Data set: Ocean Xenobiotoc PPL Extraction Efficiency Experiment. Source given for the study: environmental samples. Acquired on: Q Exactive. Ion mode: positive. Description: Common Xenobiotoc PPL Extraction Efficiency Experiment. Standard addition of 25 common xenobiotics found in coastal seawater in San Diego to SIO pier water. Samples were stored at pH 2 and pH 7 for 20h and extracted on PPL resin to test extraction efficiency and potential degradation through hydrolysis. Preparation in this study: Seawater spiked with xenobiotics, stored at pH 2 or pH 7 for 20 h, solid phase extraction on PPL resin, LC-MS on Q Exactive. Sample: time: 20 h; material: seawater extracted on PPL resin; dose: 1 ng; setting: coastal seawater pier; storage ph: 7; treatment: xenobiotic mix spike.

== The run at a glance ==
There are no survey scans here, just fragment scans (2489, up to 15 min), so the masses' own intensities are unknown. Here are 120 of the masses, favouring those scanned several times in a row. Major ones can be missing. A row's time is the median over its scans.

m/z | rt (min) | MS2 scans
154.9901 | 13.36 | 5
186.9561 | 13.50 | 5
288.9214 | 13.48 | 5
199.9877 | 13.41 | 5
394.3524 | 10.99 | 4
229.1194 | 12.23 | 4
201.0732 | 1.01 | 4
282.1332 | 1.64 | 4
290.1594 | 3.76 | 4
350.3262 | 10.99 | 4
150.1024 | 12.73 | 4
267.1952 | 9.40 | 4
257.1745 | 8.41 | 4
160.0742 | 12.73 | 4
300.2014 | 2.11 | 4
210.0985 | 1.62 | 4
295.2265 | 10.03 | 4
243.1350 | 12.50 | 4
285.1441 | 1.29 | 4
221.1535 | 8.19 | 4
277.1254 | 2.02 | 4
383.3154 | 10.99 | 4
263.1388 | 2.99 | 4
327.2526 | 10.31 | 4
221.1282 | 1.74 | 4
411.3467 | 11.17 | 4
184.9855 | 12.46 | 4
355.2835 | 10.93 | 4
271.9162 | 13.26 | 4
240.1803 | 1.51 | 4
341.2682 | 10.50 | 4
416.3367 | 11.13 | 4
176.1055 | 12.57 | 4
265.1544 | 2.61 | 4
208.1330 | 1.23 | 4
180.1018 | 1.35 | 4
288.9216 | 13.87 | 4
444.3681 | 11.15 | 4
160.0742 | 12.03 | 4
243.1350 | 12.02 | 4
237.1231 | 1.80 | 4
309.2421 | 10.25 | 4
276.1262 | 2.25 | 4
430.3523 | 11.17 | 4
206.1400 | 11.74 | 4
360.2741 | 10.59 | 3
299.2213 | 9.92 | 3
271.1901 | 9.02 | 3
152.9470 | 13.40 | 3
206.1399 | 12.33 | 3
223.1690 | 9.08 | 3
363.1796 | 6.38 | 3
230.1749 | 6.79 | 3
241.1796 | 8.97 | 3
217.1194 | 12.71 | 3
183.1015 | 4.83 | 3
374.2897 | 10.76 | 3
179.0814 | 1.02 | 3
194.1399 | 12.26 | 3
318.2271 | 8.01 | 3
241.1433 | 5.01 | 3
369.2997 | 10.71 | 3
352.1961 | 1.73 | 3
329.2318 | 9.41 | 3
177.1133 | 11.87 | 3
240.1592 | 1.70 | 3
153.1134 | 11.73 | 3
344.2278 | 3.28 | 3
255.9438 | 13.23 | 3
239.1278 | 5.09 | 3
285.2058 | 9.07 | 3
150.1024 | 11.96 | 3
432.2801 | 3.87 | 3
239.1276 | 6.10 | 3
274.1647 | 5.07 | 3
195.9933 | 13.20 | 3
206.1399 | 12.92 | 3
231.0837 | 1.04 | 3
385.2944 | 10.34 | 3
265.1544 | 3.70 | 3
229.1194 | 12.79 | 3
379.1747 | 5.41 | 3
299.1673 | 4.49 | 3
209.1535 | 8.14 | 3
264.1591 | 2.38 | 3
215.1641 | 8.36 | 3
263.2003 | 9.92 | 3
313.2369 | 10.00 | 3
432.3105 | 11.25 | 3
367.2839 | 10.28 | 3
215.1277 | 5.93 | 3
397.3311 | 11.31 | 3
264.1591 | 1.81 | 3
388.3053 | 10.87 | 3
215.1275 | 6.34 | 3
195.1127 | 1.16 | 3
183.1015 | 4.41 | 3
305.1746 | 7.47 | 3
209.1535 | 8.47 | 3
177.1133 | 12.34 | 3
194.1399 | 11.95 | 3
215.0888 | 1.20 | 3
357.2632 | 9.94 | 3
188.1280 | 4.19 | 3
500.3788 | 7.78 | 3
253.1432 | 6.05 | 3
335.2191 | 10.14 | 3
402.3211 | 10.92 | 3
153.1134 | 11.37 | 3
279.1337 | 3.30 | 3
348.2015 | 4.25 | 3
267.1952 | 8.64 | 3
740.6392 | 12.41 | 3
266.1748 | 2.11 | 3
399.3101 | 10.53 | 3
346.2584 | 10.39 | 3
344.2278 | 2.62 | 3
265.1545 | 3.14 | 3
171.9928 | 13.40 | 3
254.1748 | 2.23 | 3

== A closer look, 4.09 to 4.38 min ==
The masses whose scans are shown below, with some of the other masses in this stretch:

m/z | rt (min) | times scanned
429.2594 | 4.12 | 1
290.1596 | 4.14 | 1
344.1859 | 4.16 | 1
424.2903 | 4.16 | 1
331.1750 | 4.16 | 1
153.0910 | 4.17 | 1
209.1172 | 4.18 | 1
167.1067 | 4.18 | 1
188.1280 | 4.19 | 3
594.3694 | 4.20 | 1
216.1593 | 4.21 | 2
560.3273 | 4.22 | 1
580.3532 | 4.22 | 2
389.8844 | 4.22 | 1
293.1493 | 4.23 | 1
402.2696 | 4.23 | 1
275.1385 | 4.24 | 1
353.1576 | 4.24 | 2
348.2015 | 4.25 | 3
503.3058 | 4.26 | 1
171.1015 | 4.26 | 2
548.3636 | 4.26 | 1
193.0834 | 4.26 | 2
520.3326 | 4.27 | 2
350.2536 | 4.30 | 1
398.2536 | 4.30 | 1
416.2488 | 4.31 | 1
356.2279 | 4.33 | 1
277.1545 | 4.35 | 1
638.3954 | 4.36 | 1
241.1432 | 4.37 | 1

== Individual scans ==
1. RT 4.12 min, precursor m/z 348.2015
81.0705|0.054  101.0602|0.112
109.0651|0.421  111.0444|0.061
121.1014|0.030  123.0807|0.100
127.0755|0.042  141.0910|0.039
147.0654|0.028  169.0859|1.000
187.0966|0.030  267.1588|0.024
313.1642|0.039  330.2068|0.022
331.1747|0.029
Ion C16H30NO7+, likely [M+NH4]+ of C16H26O7; structure open.
Peak formulas, by exact mass:
m/z 169.0859 C9H13O3+ (loss of C7H17NO4)
m/z 127.0755 C7H11O2+
m/z 111.0444 C6H7O2+
m/z 109.0651 C7H9O+
m/z 101.0602 C5H9O2+
m/z 81.0705 C6H9+

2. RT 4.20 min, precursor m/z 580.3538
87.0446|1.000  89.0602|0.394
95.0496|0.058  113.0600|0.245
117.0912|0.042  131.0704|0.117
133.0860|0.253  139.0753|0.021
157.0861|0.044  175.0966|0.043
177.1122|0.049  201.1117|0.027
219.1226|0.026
Ion formula probably C24H54NO14+.
Peak formulas, by exact mass:
m/z 177.1122 C8H17O4+
m/z 175.0966 C8H15O4+
m/z 157.0861 C8H13O3+
m/z 131.0704 C6H11O3+
m/z 117.0912 C6H13O2+
m/z 113.0600 C6H9O2+
m/z 95.0496 C6H7O+
m/z 89.0602 C4H9O2+
m/z 87.0446 C4H7O2+
Ranked candidates for C24H50O14 [M+NH4]+:
OCCOCCOCCOCCOCCOCCOCCOCCOCCOCCOCCOCCOO 0.20
OCCOCCOCCOCCOCCOCCOOCCOCCOCCOCCOCCOCCO 0.04
other 0.76

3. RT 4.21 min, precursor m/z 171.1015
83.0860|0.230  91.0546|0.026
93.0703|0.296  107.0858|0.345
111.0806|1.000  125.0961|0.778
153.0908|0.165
Ion C9H15O3+, likely [M+H]+ of C9H14O3; structure open.
Peak formulas, by exact mass:
m/z 153.0908 C9H13O2+ (loss of H2O)
m/z 125.0961 C8H13O+ (loss of CH2O2)
m/z 111.0806 C7H11O+ (loss of C2H4O2)
m/z 107.0858 C8H11+ (loss of CH2O2 + H2O)
m/z 93.0703 C7H9+ (loss of C2H6O3)
m/z 83.0860 C6H11+ (loss of C3H4O3)

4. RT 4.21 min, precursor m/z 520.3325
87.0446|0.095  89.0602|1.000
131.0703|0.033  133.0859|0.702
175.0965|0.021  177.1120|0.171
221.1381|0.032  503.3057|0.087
[M+NH4]+, C22H46O12, C(COCCOCCOCCOCCOCCO)OCCOCCOCCOCCOCCO, undecaethylene glycol [level 2].
Peak formulas, by exact mass:
m/z 221.1381 C10H21O5+ from *CCOCCOCCOCCOCCO
m/z 177.1120 C8H17O4+ from *CCOCCOCCOCCO
m/z 175.0965 C8H15O4+
m/z 131.0703 C6H11O3+
m/z 89.0602 C4H9O2+ from *CCOCCO
m/z 87.0446 C4H7O2+

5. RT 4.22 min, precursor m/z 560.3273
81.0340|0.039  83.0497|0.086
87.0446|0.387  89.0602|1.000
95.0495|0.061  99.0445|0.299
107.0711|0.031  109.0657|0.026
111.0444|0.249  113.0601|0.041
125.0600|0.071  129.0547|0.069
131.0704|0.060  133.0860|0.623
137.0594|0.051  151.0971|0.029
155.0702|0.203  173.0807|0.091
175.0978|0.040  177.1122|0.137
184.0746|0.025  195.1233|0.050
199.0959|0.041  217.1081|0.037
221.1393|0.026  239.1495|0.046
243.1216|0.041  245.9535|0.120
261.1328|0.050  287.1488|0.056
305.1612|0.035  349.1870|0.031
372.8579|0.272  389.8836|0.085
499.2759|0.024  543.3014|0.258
Ion C24H50NO13+, likely [M+NH4]+ of C24H46O13; structure open.
Peak formulas, by exact mass:
m/z 543.3014 C24H47O13+ (loss of NH3)
m/z 287.1488 C14H23O6+
m/z 261.1328 C12H21O6+
m/z 239.1495 C10H23O6+
m/z 195.1233 C8H19O5+
m/z 177.1122 C8H17O4+
m/z 175.0978 C8H15O4+
m/z 173.0807 C8H13O4+
m/z 155.0702 C8H11O3+
m/z 137.0594 C8H9O2+
m/z 131.0704 C6H11O3+
m/z 129.0547 C6H9O3+
m/z 125.0600 C7H9O2+
m/z 113.0601 C6H9O2+
m/z 111.0444 C6H7O2+
m/z 99.0445 C5H7O2+
m/z 95.0495 C6H7O+
m/z 89.0602 C4H9O2+
m/z 87.0446 C4H7O2+
m/z 83.0497 C5H7O+

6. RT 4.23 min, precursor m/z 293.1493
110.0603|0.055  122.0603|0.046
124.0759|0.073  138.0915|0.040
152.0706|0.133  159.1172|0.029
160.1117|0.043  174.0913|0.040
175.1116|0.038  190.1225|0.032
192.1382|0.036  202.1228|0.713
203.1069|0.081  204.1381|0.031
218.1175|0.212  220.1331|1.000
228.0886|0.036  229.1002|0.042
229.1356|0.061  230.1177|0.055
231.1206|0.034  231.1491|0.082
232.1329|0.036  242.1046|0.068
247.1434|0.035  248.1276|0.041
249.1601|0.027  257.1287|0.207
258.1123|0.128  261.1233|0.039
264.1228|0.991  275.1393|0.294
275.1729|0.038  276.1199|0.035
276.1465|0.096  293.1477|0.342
Ion C15H21N2O4+, likely [M+H]+ of C15H20N2O4; structure open.
Peak formulas, by exact mass:
m/z 293.1477 C15H21N2O4+ precursor
m/z 275.1393 C15H19N2O3+ (loss of H2O)
m/z 264.1228 C14H18NO4+ (loss of CH3N)
m/z 258.1123 C15H16NO3+ (loss of H2O + NH3)
m/z 257.1287 C15H17N2O2+ (loss of 2 H2O)
m/z 231.1491 C14H19N2O+ (loss of CH2O3)
m/z 230.1177 C14H16NO2+ (loss of CH5NO2)
m/z 220.1331 C13H18NO2+ (loss of C2H3NO2)
m/z 218.1175 C13H16NO2+ (loss of C2H5NO2)
m/z 203.1069 C13H15O2+ (loss of C2H6N2O2)
m/z 202.1228 C13H16NO+ (loss of C2H5NO3)
m/z 174.0913 C11H12NO+ (loss of C4H9NO3)
m/z 160.1117 C11H14N+ (loss of C4H7NO4)
m/z 152.0706 C8H10NO2+ (loss of C7H11NO2)
m/z 124.0759 C7H10NO+ (loss of C8H11NO3)
m/z 122.0603 C7H8NO+ (loss of C8H13NO3)
m/z 110.0603 C6H8NO+ (loss of C9H13NO3)

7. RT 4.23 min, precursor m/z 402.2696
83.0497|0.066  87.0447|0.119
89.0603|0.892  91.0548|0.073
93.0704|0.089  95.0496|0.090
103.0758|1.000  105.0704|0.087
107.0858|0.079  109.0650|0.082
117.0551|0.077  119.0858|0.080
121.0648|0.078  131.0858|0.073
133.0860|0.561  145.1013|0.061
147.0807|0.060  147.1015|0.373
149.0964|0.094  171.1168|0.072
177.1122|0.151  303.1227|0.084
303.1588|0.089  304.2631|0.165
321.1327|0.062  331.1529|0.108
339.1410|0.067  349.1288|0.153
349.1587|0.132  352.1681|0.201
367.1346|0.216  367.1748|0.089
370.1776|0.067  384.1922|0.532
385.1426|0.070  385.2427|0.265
Tentatively COCCOCCOCCOCCOCCOCCOCCOCCO or a related isomer (C17H36O9, [M+NH4]+). A better scan would help confirm this.
Peak formulas, by exact mass:
m/z 177.1122 C8H17O4+
m/z 171.1168 C13H15+
m/z 149.0964 C10H13O+
m/z 147.1015 C7H15O3+
m/z 147.0807 C10H11O+
m/z 145.1013 C11H13+
m/z 131.0858 C10H11+
m/z 121.0648 C8H9O+
m/z 119.0858 C9H11+
m/z 117.0551 C5H9O3+
m/z 109.0650 C7H9O+
m/z 107.0858 C8H11+
m/z 105.0704 C8H9+
m/z 103.0758 C5H11O2+
m/z 95.0496 C6H7O+
m/z 93.0704 C7H9+
m/z 91.0548 C7H7+
m/z 89.0603 C4H9O2+
m/z 87.0447 C4H7O2+
m/z 83.0497 C5H7O+
Ranked candidates for C17H36O9 [M+NH4]+:
COCCOCCOCCOCCOCCOCCOCCOCCO 0.32
other 0.68

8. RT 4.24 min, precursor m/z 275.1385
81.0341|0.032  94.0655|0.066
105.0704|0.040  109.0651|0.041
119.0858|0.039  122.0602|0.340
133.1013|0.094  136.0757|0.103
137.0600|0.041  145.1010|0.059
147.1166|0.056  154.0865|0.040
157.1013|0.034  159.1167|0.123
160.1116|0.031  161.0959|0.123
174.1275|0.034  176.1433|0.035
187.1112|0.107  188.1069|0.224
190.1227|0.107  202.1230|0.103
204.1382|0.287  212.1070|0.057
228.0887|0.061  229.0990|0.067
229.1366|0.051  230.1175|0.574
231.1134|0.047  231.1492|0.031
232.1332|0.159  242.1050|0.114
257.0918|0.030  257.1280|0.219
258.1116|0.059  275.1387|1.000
The ion is C15H19N2O3+.
Peak formulas, by exact mass:
m/z 275.1387 C15H19N2O3+ precursor
m/z 242.1050 C14H14N2O2+•
m/z 232.1332 C14H18NO2+ (loss of HNCO)
m/z 231.1492 C14H19N2O+ (loss of CO2)
m/z 231.1134 C13H15N2O2+ (loss of C2H4O)
m/z 230.1175 C14H16NO2+ (loss of CH3NO)
m/z 212.1070 C14H14NO+ (loss of CH5NO2)
m/z 204.1382 C13H18NO+ (loss of C2HNO2)
m/z 202.1230 C13H16NO+ (loss of C2H3NO2)
m/z 190.1227 C12H16NO+ (loss of C3H3NO2)
m/z 188.1069 C12H14NO+ (loss of C3H5NO2)
m/z 187.1112 C13H15O+ (loss of C2H4N2O2)
m/z 176.1433 C12H18N+ (loss of C3HNO3)
m/z 174.1275 C12H16N+ (loss of C3H3NO3)
m/z 161.0959 C11H13O+ (loss of C4H6N2O2)
m/z 160.1116 C11H14N+ (loss of C4H5NO3)
m/z 159.1167 C12H15+ (loss of C3H4N2O3)
m/z 157.1013 C12H13+ (loss of C3H6N2O3)
m/z 154.0865 C8H12NO2+ (loss of C7H7NO)
m/z 147.1166 C11H15+ (loss of C4H4N2O3)
m/z 145.1010 C11H13+ (loss of C4H6N2O3)
m/z 137.0600 C8H9O2+ (loss of C7H10N2O)
m/z 136.0757 C8H10NO+ (loss of C7H9NO2)
m/z 122.0602 C7H8NO+ (loss of C8H11NO2)
m/z 119.0858 C9H11+ (loss of C6H8N2O3)
m/z 109.0651 C7H9O+ (loss of C8H10N2O2)
m/z 105.0704 C8H9+ (loss of C7H10N2O3)
m/z 94.0655 C6H8N+ (loss of C9H11NO3)
m/z 81.0341 C5H5O+ (loss of C10H14N2O2)

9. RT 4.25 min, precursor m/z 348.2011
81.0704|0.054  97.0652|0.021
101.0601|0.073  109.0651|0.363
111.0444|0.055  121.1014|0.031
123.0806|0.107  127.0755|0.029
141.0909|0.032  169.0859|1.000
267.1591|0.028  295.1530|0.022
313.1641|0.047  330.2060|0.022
Ion C16H30NO7+, likely [M+NH4]+ of C16H26O7; structure open.
Peak formulas, by exact mass:
m/z 169.0859 C9H13O3+ (loss of C7H17NO4)
m/z 111.0444 C6H7O2+
m/z 109.0651 C7H9O+
m/z 101.0601 C5H9O2+
m/z 81.0704 C6H9+

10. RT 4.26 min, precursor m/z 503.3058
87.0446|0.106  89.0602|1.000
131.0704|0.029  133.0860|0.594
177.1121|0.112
Elutes with scan 4, and the two masses fit one molecule, C22H46O12, as [M+NH4]+ there and [M+H]+ here. [M+H]+, C22H46O12, OCCOCCOCCOCCOCCOCCOCCOCCOCCOCCOCCO, undecaethylene glycol [level 2].
Peak formulas, by exact mass:
m/z 177.1121 C8H17O4+ from *CCOCCOCCOCCO
m/z 131.0704 C6H11O3+
m/z 89.0602 C4H9O2+ from *CCOCCO
m/z 87.0446 C4H7O2+

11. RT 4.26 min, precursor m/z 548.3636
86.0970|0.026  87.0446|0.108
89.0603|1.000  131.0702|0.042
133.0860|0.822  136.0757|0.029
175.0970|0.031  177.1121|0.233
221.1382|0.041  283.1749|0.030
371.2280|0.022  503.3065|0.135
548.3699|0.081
Ion C24H54NO12+, likely [M+NH4]+ of C24H50O12; structure open. Likely class: Organooxygen compounds.
Peak formulas, by exact mass:
m/z 548.3699 C24H54NO12+ precursor
m/z 503.3065 C22H47O12+ (loss of C2H7N)
m/z 221.1382 C10H21O5+
m/z 177.1121 C8H17O4+
m/z 131.0702 C6H11O3+
m/z 89.0603 C4H9O2+
m/z 87.0446 C4H7O2+
Ranked candidates for C24H50O12 [M+NH4]+:
CCOCCOCCOCCOCCOCCOCCOCCOCCOCCOCCOCCO (in silico) 0.13
other 0.87

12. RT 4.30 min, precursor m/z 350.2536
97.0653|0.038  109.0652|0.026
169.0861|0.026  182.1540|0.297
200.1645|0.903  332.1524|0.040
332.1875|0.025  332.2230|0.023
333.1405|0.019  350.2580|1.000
Ranked ion formulas (unconfirmed): C17H36NO6+ 0.80. Under C17H36NO6+: fragments: 200.1645 C11H22NO2+, 182.1540 C11H20NO+, 97.0653 C6H9O+. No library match.

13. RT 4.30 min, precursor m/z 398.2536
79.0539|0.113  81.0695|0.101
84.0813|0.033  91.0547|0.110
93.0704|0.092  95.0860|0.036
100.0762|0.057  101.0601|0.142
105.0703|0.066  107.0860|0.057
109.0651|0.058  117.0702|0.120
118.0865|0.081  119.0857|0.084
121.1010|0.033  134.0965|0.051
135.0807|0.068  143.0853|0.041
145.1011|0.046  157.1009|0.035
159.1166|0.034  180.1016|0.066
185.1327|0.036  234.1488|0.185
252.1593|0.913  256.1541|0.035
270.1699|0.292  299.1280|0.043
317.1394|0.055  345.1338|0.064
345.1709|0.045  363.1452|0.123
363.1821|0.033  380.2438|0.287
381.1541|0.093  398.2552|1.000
Ion formula probably C21H36NO6+.
Peak formulas, by exact mass:
m/z 398.2552 C21H36NO6+ precursor
m/z 380.2438 C21H34NO5+ (loss of H2O)
m/z 270.1699 C14H24NO4+ (loss of C7H12O2)
m/z 252.1593 C14H22NO3+ (loss of C7H14O3)
m/z 234.1488 C14H20NO2+ (loss of C7H16O4)
m/z 180.1016 C10H14NO2+
m/z 145.1011 C11H13+
m/z 143.0853 C11H11+
m/z 135.0807 C9H11O+
m/z 134.0965 C9H12N+
m/z 119.0857 C9H11+
m/z 118.0865 C5H12NO2+
m/z 117.0702 C9H9+
m/z 109.0651 C7H9O+
m/z 107.0860 C8H11+
m/z 105.0703 C8H9+
m/z 101.0601 C5H9O2+
m/z 100.0762 C5H10NO+
m/z 93.0704 C7H9+
m/z 91.0547 C7H7+
m/z 81.0695 C6H9+
m/z 79.0539 C6H7+

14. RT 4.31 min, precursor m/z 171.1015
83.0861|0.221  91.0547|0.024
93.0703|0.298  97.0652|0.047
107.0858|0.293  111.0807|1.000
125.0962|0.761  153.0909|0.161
Ion C9H15O3+, likely [M+H]+ of C9H14O3; structure open.
Peak formulas, by exact mass:
m/z 153.0909 C9H13O2+ (loss of H2O)
m/z 125.0962 C8H13O+ (loss of CH2O2)
m/z 111.0807 C7H11O+ (loss of C2H4O2)
m/z 107.0858 C8H11+ (loss of CH2O2 + H2O)
m/z 97.0652 C6H9O+ (loss of C3H6O2)
m/z 93.0703 C7H9+ (loss of C2H6O3)
m/z 83.0861 C6H11+ (loss of C3H4O3)

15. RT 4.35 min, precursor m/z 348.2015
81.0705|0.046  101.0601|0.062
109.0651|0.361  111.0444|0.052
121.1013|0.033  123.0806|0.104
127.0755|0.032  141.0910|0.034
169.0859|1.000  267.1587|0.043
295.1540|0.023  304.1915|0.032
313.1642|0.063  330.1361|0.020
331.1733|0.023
Ion C16H30NO7+, likely [M+NH4]+ of C16H26O7; structure open.
Peak formulas, by exact mass:
m/z 313.1642 C16H25O6+ (loss of H2O + NH3)
m/z 267.1587 C15H23O4+
m/z 169.0859 C9H13O3+ (loss of C7H17NO4)
m/z 111.0444 C6H7O2+
m/z 109.0651 C7H9O+
m/z 101.0601 C5H9O2+
m/z 81.0705 C6H9+

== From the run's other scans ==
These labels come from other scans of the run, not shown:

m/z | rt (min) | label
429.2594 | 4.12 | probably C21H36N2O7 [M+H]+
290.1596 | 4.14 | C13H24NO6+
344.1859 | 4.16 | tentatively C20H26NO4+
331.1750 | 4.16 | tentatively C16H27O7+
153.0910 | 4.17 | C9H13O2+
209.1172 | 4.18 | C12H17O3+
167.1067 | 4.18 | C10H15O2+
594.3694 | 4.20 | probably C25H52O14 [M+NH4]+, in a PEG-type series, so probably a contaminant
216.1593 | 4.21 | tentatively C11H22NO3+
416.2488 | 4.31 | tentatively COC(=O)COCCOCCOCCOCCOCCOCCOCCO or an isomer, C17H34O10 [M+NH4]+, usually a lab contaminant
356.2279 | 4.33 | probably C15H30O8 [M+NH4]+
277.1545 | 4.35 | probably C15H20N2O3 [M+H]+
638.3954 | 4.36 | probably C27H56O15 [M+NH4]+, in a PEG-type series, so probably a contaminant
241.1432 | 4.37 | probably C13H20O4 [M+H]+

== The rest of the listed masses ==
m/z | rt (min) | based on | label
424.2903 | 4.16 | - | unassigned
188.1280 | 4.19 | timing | probably [M+NH4]+ of the molecule that gives 171.1015 (C9H14O3)
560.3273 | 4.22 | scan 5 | probably C24H46O13 [M+NH4]+
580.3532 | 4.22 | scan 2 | tentatively C24H54NO14+, in a PEG-type series, so probably a contaminant
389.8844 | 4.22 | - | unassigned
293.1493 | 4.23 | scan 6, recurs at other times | probably C15H20N2O4 [M+H]+ (perhaps background, or a peak's tail)
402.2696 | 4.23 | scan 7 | tentatively COCCOCCOCCOCCOCCOCCOCCOCCO or an isomer, C17H36O9 [M+NH4]+, usually a lab contaminant
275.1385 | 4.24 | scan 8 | C15H19N2O3+
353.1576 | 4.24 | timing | probably [M+Na]+ of the molecule that gives 348.2015 (C16H26O7)
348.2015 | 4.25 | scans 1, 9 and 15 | probably C16H26O7 [M+NH4]+
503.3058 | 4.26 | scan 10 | putatively undecaethylene glycol, C22H46O12 [M+H]+, usually a lab contaminant
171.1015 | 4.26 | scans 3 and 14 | probably C9H14O3 [M+H]+
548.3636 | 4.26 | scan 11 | probably C24H50O12 [M+NH4]+, in a PEG-type series, so probably a contaminant
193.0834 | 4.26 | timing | probably [M+Na]+ of the molecule that gives 171.1015 (C9H14O3)
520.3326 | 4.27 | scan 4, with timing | probably [M+NH4]+ of the molecule that gives 503.3058 (putatively undecaethylene glycol), usually a lab contaminant
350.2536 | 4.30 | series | probably an ethoxylated polymer, in a series 44.026 Da apart in neutral mass
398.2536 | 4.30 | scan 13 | tentatively C21H36NO6+

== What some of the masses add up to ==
- At 4.25 min, 2 masses probably come from one molecule, C16H26O7: 348.2015 [M+NH4]+ and 353.1576 [M+Na]+.
- At 4.26 min, 2 masses probably come from one molecule, putatively undecaethylene glycol (C22H46O12), usually a lab contaminant: 503.3058 [M+H]+ and 520.3326 [M+NH4]+.
- At 4.26 min, 3 masses probably come from one molecule, C9H14O3: 171.1015 [M+H]+, 193.0834 [M+Na]+ and 188.1280 [M+NH4]+.